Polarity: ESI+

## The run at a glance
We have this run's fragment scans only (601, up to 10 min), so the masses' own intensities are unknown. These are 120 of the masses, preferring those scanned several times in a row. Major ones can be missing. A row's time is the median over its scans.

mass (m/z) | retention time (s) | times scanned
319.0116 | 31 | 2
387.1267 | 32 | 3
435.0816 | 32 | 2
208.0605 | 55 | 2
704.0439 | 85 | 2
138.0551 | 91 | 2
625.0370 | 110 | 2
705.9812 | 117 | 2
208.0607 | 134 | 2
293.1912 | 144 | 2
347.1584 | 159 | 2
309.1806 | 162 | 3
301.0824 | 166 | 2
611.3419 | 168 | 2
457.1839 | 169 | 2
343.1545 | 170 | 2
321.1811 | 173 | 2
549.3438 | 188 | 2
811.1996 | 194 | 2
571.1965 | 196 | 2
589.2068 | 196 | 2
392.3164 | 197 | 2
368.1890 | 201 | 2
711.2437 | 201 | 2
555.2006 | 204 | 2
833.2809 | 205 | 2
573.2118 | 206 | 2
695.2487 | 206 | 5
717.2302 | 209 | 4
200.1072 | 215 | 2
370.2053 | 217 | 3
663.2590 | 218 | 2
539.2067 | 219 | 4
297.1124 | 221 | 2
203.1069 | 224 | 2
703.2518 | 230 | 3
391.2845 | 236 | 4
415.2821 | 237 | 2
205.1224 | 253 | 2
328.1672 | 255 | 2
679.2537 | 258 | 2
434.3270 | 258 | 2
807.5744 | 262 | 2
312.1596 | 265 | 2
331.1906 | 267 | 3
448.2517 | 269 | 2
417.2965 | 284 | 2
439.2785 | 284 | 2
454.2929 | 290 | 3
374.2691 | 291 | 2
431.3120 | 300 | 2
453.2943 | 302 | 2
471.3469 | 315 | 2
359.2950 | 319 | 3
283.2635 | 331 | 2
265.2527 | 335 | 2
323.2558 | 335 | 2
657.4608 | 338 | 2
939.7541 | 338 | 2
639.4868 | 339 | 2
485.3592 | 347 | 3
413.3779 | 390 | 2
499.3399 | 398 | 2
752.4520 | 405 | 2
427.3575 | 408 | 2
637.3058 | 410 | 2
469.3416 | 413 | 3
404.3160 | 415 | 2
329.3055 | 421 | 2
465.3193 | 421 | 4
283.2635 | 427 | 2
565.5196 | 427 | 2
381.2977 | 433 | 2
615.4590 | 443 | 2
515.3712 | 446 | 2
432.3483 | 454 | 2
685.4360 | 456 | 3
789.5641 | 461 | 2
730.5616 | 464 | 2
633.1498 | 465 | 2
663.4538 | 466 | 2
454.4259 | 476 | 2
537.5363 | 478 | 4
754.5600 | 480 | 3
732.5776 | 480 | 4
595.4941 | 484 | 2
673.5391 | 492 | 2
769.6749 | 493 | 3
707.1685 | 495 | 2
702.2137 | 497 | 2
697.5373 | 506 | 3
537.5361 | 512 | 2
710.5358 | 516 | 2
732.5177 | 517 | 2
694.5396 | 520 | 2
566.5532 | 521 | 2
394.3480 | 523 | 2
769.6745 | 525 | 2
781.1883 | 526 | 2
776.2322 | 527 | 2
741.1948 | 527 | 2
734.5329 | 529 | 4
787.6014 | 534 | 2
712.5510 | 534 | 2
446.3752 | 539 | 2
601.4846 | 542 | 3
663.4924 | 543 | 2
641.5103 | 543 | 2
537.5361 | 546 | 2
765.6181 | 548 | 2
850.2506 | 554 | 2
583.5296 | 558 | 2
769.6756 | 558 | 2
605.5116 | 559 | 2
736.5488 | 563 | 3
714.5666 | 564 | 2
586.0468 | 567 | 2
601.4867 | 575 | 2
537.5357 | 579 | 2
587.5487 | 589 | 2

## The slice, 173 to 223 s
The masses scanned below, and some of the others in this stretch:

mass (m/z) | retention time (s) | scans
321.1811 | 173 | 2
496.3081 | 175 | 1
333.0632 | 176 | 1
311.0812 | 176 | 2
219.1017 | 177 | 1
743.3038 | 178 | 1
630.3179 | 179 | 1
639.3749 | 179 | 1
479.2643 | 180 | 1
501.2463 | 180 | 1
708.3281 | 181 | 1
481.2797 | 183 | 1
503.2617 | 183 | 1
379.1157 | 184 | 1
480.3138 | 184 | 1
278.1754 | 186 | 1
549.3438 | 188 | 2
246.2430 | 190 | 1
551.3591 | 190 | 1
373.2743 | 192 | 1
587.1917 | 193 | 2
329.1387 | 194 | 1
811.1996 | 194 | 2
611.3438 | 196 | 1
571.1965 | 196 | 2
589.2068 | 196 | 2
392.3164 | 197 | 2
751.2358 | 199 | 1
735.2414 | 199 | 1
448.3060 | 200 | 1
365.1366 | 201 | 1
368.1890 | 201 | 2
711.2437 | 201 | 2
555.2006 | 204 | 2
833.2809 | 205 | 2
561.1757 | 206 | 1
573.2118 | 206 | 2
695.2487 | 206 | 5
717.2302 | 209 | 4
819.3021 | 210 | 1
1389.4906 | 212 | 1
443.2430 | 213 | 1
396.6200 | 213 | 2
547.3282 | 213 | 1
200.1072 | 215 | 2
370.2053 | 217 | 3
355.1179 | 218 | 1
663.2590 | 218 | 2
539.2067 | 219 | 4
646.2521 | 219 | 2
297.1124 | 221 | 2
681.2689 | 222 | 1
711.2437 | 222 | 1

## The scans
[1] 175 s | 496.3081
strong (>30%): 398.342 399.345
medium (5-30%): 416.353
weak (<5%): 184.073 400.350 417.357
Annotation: Best ion formula, uncertain: C27H46NO5S+. (p = 0.60). Class: Steroids and steroid derivatives.
Chance of each structure for C27H45NO5S [M+H]+:
- CC(C)CCCC(C)C1CCC2C3CC(=NO)C4=CC(OS(=O)(=O)O)CCC4(C)C3CCC12C 0.10
- CC1CCC2C(C)C3CCC4C(CC5C4CC(O)C4CC(OS(=O)(=O)O)CCC45C)C3CN2C1 (in silico) 0.05
- something else 0.85
Peak formulas, by exact mass:
- m/z 416.353 C27H46NO2+
- m/z 398.342 C27H44NO+

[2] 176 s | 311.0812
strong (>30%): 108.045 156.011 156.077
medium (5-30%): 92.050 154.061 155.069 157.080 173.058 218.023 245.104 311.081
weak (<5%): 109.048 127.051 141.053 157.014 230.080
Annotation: Likely Sulfadimethoxine, COc1cc(NS(=O)(=O)c2ccc(N)cc2)nc(OC)n1 (C12H14N4O4S, [M+H]+). (p = 0.79). Class: Benzene and substituted derivatives.
Chance of each structure for C12H14N4O4S [M+H]+:
- Sulfadimethoxine, COc1cc(NS(=O)(=O)c2ccc(N)cc2)nc(OC)n1 0.79
- sulphamoprine, COc1cc(OC)nc(NS(=O)(=O)c2ccc(N)cc2)n1 0.09
- Sulfadoxine, COc1ncnc(NS(=O)(=O)c2ccc(N)cc2)c1OC 0.05
- something else 0.07
Peak formulas, by exact mass:
- m/z 311.081 C12H15N4O4S+ (precursor)
- m/z 245.104 C12H13N4O2+
- m/z 218.023 C6H8N3O4S+ (piece *S(=O)(=O)Nc1cc(OC)nc(OC)n1)
- m/z 156.077 C6H10N3O2+ (piece *Nc1cc(OC)nc(OC)n1)
- m/z 156.011 C6H6NO2S+ (piece *S(=O)(=O)c1ccc(N)cc1)
- m/z 154.061 C6H8N3O2+ (piece *Nc1cc(OC)nc(OC)n1)
- m/z 108.045 C6H6NO+
- m/z 92.050 C6H6N+ (piece *c1ccc(N)cc1)

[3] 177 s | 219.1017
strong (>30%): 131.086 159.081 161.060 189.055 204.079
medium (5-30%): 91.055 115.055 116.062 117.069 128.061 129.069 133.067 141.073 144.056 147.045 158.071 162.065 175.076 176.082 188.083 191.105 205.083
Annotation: Composition C13H15O3+; not identified further. (p = 0.99).
Peak formulas, by exact mass:
- m/z 204.079 C12H12O3+•
- m/z 189.055 C11H9O3+
- m/z 188.083 C12H12O2+•
- m/z 175.076 C11H11O2+
- m/z 161.060 C10H9O2+
- m/z 159.081 C11H11O+
- m/z 147.045 C9H7O2+
- m/z 144.056 C10H8O+•
- m/z 131.086 C10H11+
- m/z 129.069 C10H9+
- m/z 117.069 C9H9+
- m/z 116.062 C9H8+•
- m/z 115.055 C9H7+
- m/z 91.055 C7H7+

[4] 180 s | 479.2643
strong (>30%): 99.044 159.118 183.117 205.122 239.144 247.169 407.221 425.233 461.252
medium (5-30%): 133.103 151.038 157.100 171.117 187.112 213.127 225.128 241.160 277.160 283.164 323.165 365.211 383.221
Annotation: Likely formula C26H38O8 ([M+H]+, ion C26H39O8+). (p = 0.84).
Peak formulas, by exact mass:
- m/z 425.233 C26H33O5+
- m/z 365.211 C24H29O3+
- m/z 247.169 C16H23O2+
- m/z 241.160 C17H21O+
- m/z 239.144 C17H19O+
- m/z 225.128 C16H17O+
- m/z 213.127 C15H17O+
- m/z 205.122 C13H17O2+
- m/z 187.112 C13H15O+
- m/z 183.117 C14H15+
- m/z 171.117 C13H15+
- m/z 159.118 C12H15+
- m/z 99.044 C5H7O2+

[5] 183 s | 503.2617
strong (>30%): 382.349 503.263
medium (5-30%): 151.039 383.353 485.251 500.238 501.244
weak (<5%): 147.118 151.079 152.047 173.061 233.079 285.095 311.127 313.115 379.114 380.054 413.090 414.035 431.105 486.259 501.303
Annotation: Best ion formula, uncertain: C26H40NaO8+.

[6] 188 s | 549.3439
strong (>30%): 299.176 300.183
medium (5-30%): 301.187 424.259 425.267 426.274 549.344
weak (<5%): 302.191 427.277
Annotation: Likely formula C32H44N4O4 ([M+H]+, ion C32H45N4O4+). (p = 0.89). Class: Tetrapyrroles and derivatives. A better scan would help confirm this.
Peak formulas, by exact mass:
- m/z 549.344 C32H45N4O4+ (precursor)
- m/z 425.267 C25H35N3O3+•
- m/z 424.259 C25H34N3O3+
- m/z 300.183 C18H24N2O2+•
- m/z 299.176 C18H23N2O2+

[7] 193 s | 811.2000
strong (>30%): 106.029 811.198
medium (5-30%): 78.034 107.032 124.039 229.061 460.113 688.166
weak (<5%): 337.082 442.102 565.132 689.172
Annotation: Likely inositol hexanicotinate, O=C(OC1C(OC(=O)c2cccnc2)C(OC(=O)c2cccnc2)C(OC(=O)c2cccnc2)C(OC(=O)c2cccnc2)C1OC(=O)c1cccnc1)c1cccnc1 (C42H30N6O12, [M+H]+). (p = 0.81). Class: Carboxylic acids and derivatives.
Chance of each structure for C42H30N6O12 [M+H]+:
- inositol hexanicotinate, O=C(OC1C(OC(=O)c2cccnc2)C(OC(=O)c2cccnc2)C(OC(=O)c2cccnc2)C(OC(=O)c2cccnc2)C1OC(=O)c1cccnc1)c1cccnc1 0.81
- something else 0.19
Peak formulas, by exact mass:
- m/z 811.198 C42H31N6O12+ (precursor)
- m/z 688.166 C36H26N5O10+
- m/z 229.061 C12H9N2O3+
- m/z 124.039 C6H6NO2+ (piece *OC(=O)c1cccnc1)
- m/z 106.029 C6H4NO+ (piece *C(=O)c1cccnc1)
- m/z 78.034 C5H4N+ (piece *c1cccnc1)

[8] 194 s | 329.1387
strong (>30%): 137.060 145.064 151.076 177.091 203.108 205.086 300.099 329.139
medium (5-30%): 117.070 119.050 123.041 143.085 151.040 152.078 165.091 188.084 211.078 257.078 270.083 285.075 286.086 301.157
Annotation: Composition C19H21O5+; not identified further. (p = 0.99).
Peak formulas, by exact mass:
- m/z 329.139 C19H21O5+ (precursor)
- m/z 300.099 C17H16O5+•
- m/z 285.075 C16H13O5+
- m/z 205.086 C12H13O3+
- m/z 203.108 C13H15O2+
- m/z 188.084 C12H12O2+•
- m/z 177.091 C11H13O2+
- m/z 165.091 C10H13O2+
- m/z 151.076 C9H11O2+
- m/z 151.040 C8H7O3+
- m/z 145.064 C10H9O+
- m/z 143.085 C11H11+
- m/z 137.060 C8H9O2+
- m/z 119.050 C8H7O+
- m/z 117.070 C9H9+

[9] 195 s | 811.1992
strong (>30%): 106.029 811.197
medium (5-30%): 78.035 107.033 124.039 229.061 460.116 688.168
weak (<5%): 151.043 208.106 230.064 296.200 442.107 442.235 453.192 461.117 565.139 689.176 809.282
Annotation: Likely inositol hexanicotinate, O=C(OC1C(OC(=O)c2cccnc2)C(OC(=O)c2cccnc2)C(OC(=O)c2cccnc2)C(OC(=O)c2cccnc2)C1OC(=O)c1cccnc1)c1cccnc1 (C42H30N6O12, [M+H]+). (p = 0.80). Class: Carboxylic acids and derivatives.
Chance of each structure for C42H30N6O12 [M+H]+:
- inositol hexanicotinate, O=C(OC1C(OC(=O)c2cccnc2)C(OC(=O)c2cccnc2)C(OC(=O)c2cccnc2)C(OC(=O)c2cccnc2)C1OC(=O)c1cccnc1)c1cccnc1 0.80
- something else 0.20
Peak formulas, by exact mass:
- m/z 811.197 C42H31N6O12+ (precursor)
- m/z 688.168 C36H26N5O10+
- m/z 229.061 C12H9N2O3+
- m/z 124.039 C6H6NO2+ (piece *OC(=O)c1cccnc1)
- m/z 106.029 C6H4NO+ (piece *C(=O)c1cccnc1)
- m/z 78.035 C5H4N+ (piece *c1cccnc1)

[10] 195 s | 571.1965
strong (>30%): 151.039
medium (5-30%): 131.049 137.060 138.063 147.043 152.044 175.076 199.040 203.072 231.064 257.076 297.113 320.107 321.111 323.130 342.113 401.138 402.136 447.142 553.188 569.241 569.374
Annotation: Level 4: C24H24F2N10O5 | [M+H]+.
Peak formulas, by exact mass:
- m/z 553.188 C24H23F2N10O4+
- m/z 131.049 C9H7O+

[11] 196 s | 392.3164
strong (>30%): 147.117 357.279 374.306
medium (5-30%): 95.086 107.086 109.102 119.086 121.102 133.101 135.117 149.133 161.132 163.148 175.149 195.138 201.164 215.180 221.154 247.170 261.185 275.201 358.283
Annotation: [M+H]+ of C24H41NO3; a weak lead is CC(CCC(=O)O)C1CCC2C3C(O)CC4CC(N)CCC4(C)C3CCC12C or something close to it. (p = 0.51). Class: Steroids and steroid derivatives.
Chance of each structure for C24H41NO3 [M+H]+:
- CC(CCC(=O)O)C1CCC2C3C(O)CC4CC(N)CCC4(C)C3CCC12C 0.12
- CC(CCC(=O)O)C1CCC2C3CCC4CC(N)CCC4(C)C3CC(O)C12C 0.08
- something else 0.80
Peak formulas, by exact mass:
- m/z 374.306 C24H40NO2+
- m/z 357.279 C24H37O2+
- m/z 275.201 C18H27O2+
- m/z 261.185 C17H25O2+
- m/z 247.170 C16H23O2+
- m/z 221.154 C14H21O2+
- m/z 215.180 C16H23+
- m/z 201.164 C15H21+
- m/z 195.138 C12H19O2+
- m/z 175.149 C13H19+
- m/z 163.148 C12H19+
- m/z 161.132 C12H17+
- m/z 149.133 C11H17+
- m/z 147.117 C11H15+
- m/z 135.117 C10H15+
- m/z 133.101 C10H13+
- m/z 121.102 C9H13+
- m/z 119.086 C9H11+
- m/z 109.102 C8H13+
- m/z 107.086 C8H11+
- m/z 95.086 C7H11+

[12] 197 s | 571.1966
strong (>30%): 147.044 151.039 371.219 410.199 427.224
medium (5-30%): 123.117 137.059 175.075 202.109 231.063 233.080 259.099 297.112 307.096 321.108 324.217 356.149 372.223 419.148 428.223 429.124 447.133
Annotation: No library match. Formula: undetermined. Small ions: 123.117 C9H15+.

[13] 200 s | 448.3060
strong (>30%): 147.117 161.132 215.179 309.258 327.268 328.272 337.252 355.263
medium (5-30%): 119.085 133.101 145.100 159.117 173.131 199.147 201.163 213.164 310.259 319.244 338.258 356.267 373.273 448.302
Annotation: Composition C26H42NO5+; not identified further. (p = 1.00). Class: Steroids and steroid derivatives.
Peak formulas, by exact mass:
- m/z 448.302 C26H42NO5+ (precursor)
- m/z 373.273 C24H37O3+
- m/z 355.263 C24H35O2+
- m/z 337.252 C24H33O+
- m/z 327.268 C23H35O+
- m/z 309.258 C23H33+
- m/z 215.179 C16H23+
- m/z 213.164 C16H21+
- m/z 201.163 C15H21+
- m/z 161.132 C12H17+
- m/z 159.117 C12H15+
- m/z 147.117 C11H15+
- m/z 133.101 C10H13+
- m/z 119.085 C9H11+

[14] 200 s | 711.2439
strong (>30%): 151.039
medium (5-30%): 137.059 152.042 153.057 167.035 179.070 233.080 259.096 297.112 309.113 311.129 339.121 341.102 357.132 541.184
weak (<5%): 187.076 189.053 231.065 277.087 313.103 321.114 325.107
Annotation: Best ion formula, uncertain: C40H39O12+. (p = 0.82).
Peak formulas, by exact mass:
- m/z 341.102 C19H17O6+
- m/z 311.129 C19H19O4+
- m/z 309.113 C19H17O4+
- m/z 297.112 C18H17O4+
- m/z 259.096 C15H15O4+
- m/z 233.080 C13H13O4+
- m/z 179.070 C10H11O3+
- m/z 167.035 C8H7O4+
- m/z 151.039 C8H7O3+
- m/z 137.059 C8H9O2+

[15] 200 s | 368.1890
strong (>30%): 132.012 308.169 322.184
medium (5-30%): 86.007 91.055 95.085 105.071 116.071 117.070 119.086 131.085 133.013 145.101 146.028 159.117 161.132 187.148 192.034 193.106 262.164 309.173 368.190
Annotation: Likely formula C19H29NO4S ([M+H]+, ion C19H30NO4S+). (p = 0.89).
Peak formulas, by exact mass:
- m/z 368.190 C19H30NO4S+ (precursor)
- m/z 322.184 C18H28NO2S+
- m/z 308.169 C17H26NO2S+
- m/z 192.034 C6H10NO4S+
- m/z 187.148 C14H19+
- m/z 161.132 C12H17+
- m/z 159.117 C12H15+
- m/z 146.028 C5H8NO2S+
- m/z 145.101 C11H13+
- m/z 132.012 C4H6NO2S+
- m/z 131.085 C10H11+
- m/z 119.086 C9H11+
- m/z 117.070 C9H9+
- m/z 116.071 C5H10NO2+
- m/z 105.071 C8H9+
- m/z 95.085 C7H11+
- m/z 91.055 C7H7+
- m/z 86.007 C3H4NS+

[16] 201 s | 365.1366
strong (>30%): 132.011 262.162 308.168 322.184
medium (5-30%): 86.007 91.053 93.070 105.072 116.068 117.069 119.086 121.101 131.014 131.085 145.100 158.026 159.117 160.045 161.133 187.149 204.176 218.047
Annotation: Composition C20H22NaO5+; not identified further. This ion alone may not settle the call. Some main peaks are unassigned, so the spectrum may be mixed.

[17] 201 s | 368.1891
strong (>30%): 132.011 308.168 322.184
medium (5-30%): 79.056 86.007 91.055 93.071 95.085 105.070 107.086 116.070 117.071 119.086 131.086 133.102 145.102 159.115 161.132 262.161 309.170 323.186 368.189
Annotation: Likely formula C19H29NO4S ([M+H]+, ion C19H30NO4S+). (p = 0.89).
Peak formulas, by exact mass:
- m/z 368.189 C19H30NO4S+ (precursor)
- m/z 322.184 C18H28NO2S+
- m/z 308.168 C17H26NO2S+
- m/z 161.132 C12H17+
- m/z 145.102 C11H13+
- m/z 133.102 C10H13+
- m/z 132.011 C4H6NO2S+
- m/z 131.086 C10H11+
- m/z 119.086 C9H11+
- m/z 117.071 C9H9+
- m/z 116.070 C5H10NO2+
- m/z 107.086 C8H11+
- m/z 105.070 C8H9+
- m/z 95.085 C7H11+
- m/z 93.071 C7H9+
- m/z 91.055 C7H7+
- m/z 86.007 C3H4NS+

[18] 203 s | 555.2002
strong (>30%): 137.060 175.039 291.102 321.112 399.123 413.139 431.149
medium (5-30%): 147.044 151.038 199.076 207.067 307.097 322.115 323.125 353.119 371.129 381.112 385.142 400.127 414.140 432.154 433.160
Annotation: Likely formula C33H30O8 ([M+H]+, ion C33H31O8+). (p = 0.91).
Peak formulas, by exact mass:
- m/z 431.149 C26H23O6+
- m/z 413.139 C26H21O5+
- m/z 399.123 C25H19O5+
- m/z 381.112 C25H17O4+
- m/z 371.129 C24H19O4+
- m/z 353.119 C24H17O3+
- m/z 321.112 C20H17O4+
- m/z 307.097 C19H15O4+
- m/z 291.102 C19H15O3+
- m/z 199.076 C13H11O2+
- m/z 175.039 C10H7O3+
- m/z 151.038 C8H7O3+
- m/z 147.044 C9H7O2+
- m/z 137.060 C8H9O2+

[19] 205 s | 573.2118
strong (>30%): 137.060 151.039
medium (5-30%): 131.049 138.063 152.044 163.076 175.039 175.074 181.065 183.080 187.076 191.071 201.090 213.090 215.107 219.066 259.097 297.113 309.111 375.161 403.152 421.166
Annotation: Best ion formula, uncertain: C33H33O9+. (p = 0.75).
Peak formulas, by exact mass:
- m/z 421.166 C25H25O6+
- m/z 297.113 C18H17O4+
- m/z 259.097 C15H15O4+
- m/z 219.066 C12H11O4+
- m/z 215.107 C14H15O2+
- m/z 191.071 C11H11O3+
- m/z 187.076 C12H11O2+
- m/z 181.065 C13H9O+
- m/z 175.039 C10H7O3+
- m/z 163.076 C10H11O2+
- m/z 151.039 C8H7O3+
- m/z 137.060 C8H9O2+
- m/z 131.049 C9H7O+

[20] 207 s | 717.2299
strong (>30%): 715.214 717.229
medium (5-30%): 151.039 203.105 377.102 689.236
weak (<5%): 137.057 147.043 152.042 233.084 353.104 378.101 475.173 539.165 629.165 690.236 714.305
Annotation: Best ion formula, uncertain: C40H38NaO11+. This ion alone may not settle the call.

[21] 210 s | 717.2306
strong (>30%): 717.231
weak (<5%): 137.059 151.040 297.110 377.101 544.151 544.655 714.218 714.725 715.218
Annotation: Composition C40H38NaO11+; not identified further. This ion alone may not settle the call.

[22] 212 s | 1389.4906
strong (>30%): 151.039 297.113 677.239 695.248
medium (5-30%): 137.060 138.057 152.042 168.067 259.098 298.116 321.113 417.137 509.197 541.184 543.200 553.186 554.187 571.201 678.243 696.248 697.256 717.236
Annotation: The ion at 695.248 would be the monomer if this is a proton-bound dimer. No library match. Formula: undetermined. Small ions: 151.039 C8H7O3+, 137.060 C8H9O2+.

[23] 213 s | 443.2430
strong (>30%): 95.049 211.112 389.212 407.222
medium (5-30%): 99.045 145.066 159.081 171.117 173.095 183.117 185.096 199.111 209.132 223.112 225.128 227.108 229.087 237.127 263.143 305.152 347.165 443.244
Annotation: Composition C26H35O6+; not identified further. (p = 1.00).
Peak formulas, by exact mass:
- m/z 443.244 C26H35O6+ (precursor)
- m/z 407.222 C26H31O4+
- m/z 389.212 C26H29O3+
- m/z 347.165 C23H23O3+
- m/z 263.143 C19H19O+
- m/z 237.127 C17H17O+
- m/z 229.087 C14H13O3+
- m/z 227.108 C15H15O2+
- m/z 225.128 C16H17O+
- m/z 223.112 C16H15O+
- m/z 211.112 C15H15O+
- m/z 209.132 C16H17+
- m/z 199.111 C14H15O+
- m/z 185.096 C13H13O+
- m/z 183.117 C14H15+
- m/z 171.117 C13H15+
- m/z 159.081 C11H11O+
- m/z 99.045 C5H7O2+
- m/z 95.049 C6H7O+

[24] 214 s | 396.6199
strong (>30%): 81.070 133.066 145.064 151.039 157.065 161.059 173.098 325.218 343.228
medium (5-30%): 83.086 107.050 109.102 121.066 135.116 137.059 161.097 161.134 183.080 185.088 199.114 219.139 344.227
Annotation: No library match. Formula: undetermined. Small ions: 83.086 C6H11+, 81.070 C6H9+.

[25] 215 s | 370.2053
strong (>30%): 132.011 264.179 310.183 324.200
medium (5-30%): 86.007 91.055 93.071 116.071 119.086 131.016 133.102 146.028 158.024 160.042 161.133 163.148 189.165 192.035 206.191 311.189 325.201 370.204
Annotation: Likely formula C19H31NO4S ([M+H]+, ion C19H32NO4S+). (p = 0.86).
Peak formulas, by exact mass:
- m/z 370.204 C19H32NO4S+ (precursor)
- m/z 324.200 C18H30NO2S+
- m/z 310.183 C17H28NO2S+
- m/z 264.179 C16H26NS+
- m/z 206.191 C14H24N+
- m/z 163.148 C12H19+
- m/z 161.133 C12H17+
- m/z 160.042 C6H10NO2S+
- m/z 133.102 C10H13+
- m/z 132.011 C4H6NO2S+
- m/z 131.016 C5H7O2S+
- m/z 119.086 C9H11+
- m/z 116.071 C5H10NO2+
- m/z 93.071 C7H9+
- m/z 91.055 C7H7+
- m/z 86.007 C3H4NS+

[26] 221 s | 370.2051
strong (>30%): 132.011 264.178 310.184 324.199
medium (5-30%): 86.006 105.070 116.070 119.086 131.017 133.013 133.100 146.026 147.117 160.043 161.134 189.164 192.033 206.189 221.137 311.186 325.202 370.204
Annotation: Likely formula C19H31NO4S ([M+H]+, ion C19H32NO4S+). (p = 0.86). Class: Carboxylic acids and derivatives.
Peak formulas, by exact mass:
- m/z 370.204 C19H32NO4S+ (precursor)
- m/z 324.199 C18H30NO2S+
- m/z 310.184 C17H28NO2S+
- m/z 264.178 C16H26NS+
- m/z 192.033 C6H10NO4S+
- m/z 189.164 C14H21+
- m/z 161.134 C12H17+
- m/z 160.043 C6H10NO2S+
- m/z 147.117 C11H15+
- m/z 146.026 C5H8NO2S+
- m/z 132.011 C4H6NO2S+
- m/z 131.017 C5H7O2S+
- m/z 119.086 C9H11+
- m/z 116.070 C5H10NO2+
- m/z 105.070 C8H9+
- m/z 86.006 C3H4NS+

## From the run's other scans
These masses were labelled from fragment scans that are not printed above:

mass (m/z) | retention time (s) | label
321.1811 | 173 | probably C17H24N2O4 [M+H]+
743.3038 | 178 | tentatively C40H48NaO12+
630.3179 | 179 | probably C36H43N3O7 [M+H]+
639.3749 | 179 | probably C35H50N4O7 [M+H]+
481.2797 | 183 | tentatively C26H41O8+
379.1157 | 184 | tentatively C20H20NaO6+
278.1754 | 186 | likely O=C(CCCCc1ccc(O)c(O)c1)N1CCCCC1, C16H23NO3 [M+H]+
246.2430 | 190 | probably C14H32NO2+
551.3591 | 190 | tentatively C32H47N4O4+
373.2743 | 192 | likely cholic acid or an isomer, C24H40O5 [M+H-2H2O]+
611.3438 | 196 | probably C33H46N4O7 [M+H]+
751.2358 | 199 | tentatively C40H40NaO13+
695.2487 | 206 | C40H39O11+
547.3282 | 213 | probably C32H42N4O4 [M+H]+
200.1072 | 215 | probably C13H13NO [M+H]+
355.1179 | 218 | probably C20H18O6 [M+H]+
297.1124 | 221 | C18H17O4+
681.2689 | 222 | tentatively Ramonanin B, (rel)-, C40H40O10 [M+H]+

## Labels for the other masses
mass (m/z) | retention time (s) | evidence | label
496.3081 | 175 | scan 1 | tentatively C27H46NO5S+
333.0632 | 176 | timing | probably [M+Na]+ of the molecule that gives 311.0812 (likely Sulfadimethoxine), often an added standard
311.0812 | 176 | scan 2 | likely Sulfadimethoxine, C12H14N4O4S [M+H]+, often an added standard
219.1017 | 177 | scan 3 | C13H15O3+
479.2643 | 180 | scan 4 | probably C26H38O8 [M+H]+
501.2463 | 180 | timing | probably [M+Na]+ of the molecule that gives 479.2643 (C26H38O8)
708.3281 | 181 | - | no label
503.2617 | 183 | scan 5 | tentatively C26H40NaO8+
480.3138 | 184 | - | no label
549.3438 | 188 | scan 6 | probably C32H44N4O4 [M+H]+
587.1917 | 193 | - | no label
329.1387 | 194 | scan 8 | C19H21O5+
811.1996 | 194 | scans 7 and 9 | likely inositol hexanicotinate, C42H30N6O12 [M+H]+
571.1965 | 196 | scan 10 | probably C24H24F2N10O5 [M+H]+
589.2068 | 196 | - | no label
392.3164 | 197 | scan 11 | tentatively CC(CCC(=O)O)C1CCC2C3C(O)CC4CC(N)CCC4(C)C3CCC12C or an isomer, C24H41NO3 [M+H]+
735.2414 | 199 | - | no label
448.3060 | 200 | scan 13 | C26H42NO5+
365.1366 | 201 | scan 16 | probably C20H22NaO5+ (the spectrum may be mixed)
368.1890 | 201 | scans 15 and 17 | probably C19H29NO4S [M+H]+
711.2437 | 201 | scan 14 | tentatively C40H39O12+
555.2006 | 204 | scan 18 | probably C33H30O8 [M+H]+
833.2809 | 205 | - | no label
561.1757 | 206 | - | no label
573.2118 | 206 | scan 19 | tentatively C33H33O9+
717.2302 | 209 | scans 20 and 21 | tentatively C40H38NaO11+
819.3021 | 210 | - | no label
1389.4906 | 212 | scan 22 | no label
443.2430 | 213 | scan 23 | C26H35O6+
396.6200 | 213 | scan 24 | no label
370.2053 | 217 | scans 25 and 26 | probably C19H31NO4S [M+H]+
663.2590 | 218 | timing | probably [M+H-H2O]+ of the molecule that gives 681.2689 (tentatively Ramonanin B, (rel)-)
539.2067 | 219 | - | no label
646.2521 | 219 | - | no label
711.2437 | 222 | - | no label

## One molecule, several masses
- At 176 s, 2 masses probably come from one molecule, likely Sulfadimethoxine (C12H14N4O4S), often an added standard: 311.0812 [M+H]+ and 333.0632 [M+Na]+.
- At 180 s, 2 masses probably come from one molecule, C26H38O8: 479.2643 [M+H]+ and 501.2463 [M+Na]+.
- At 222 s, 2 masses probably come from one molecule, tentatively Ramonanin B, (rel)- (C40H40O10): 681.2689 [M+H]+ and 663.2590 [M+H-H2O]+.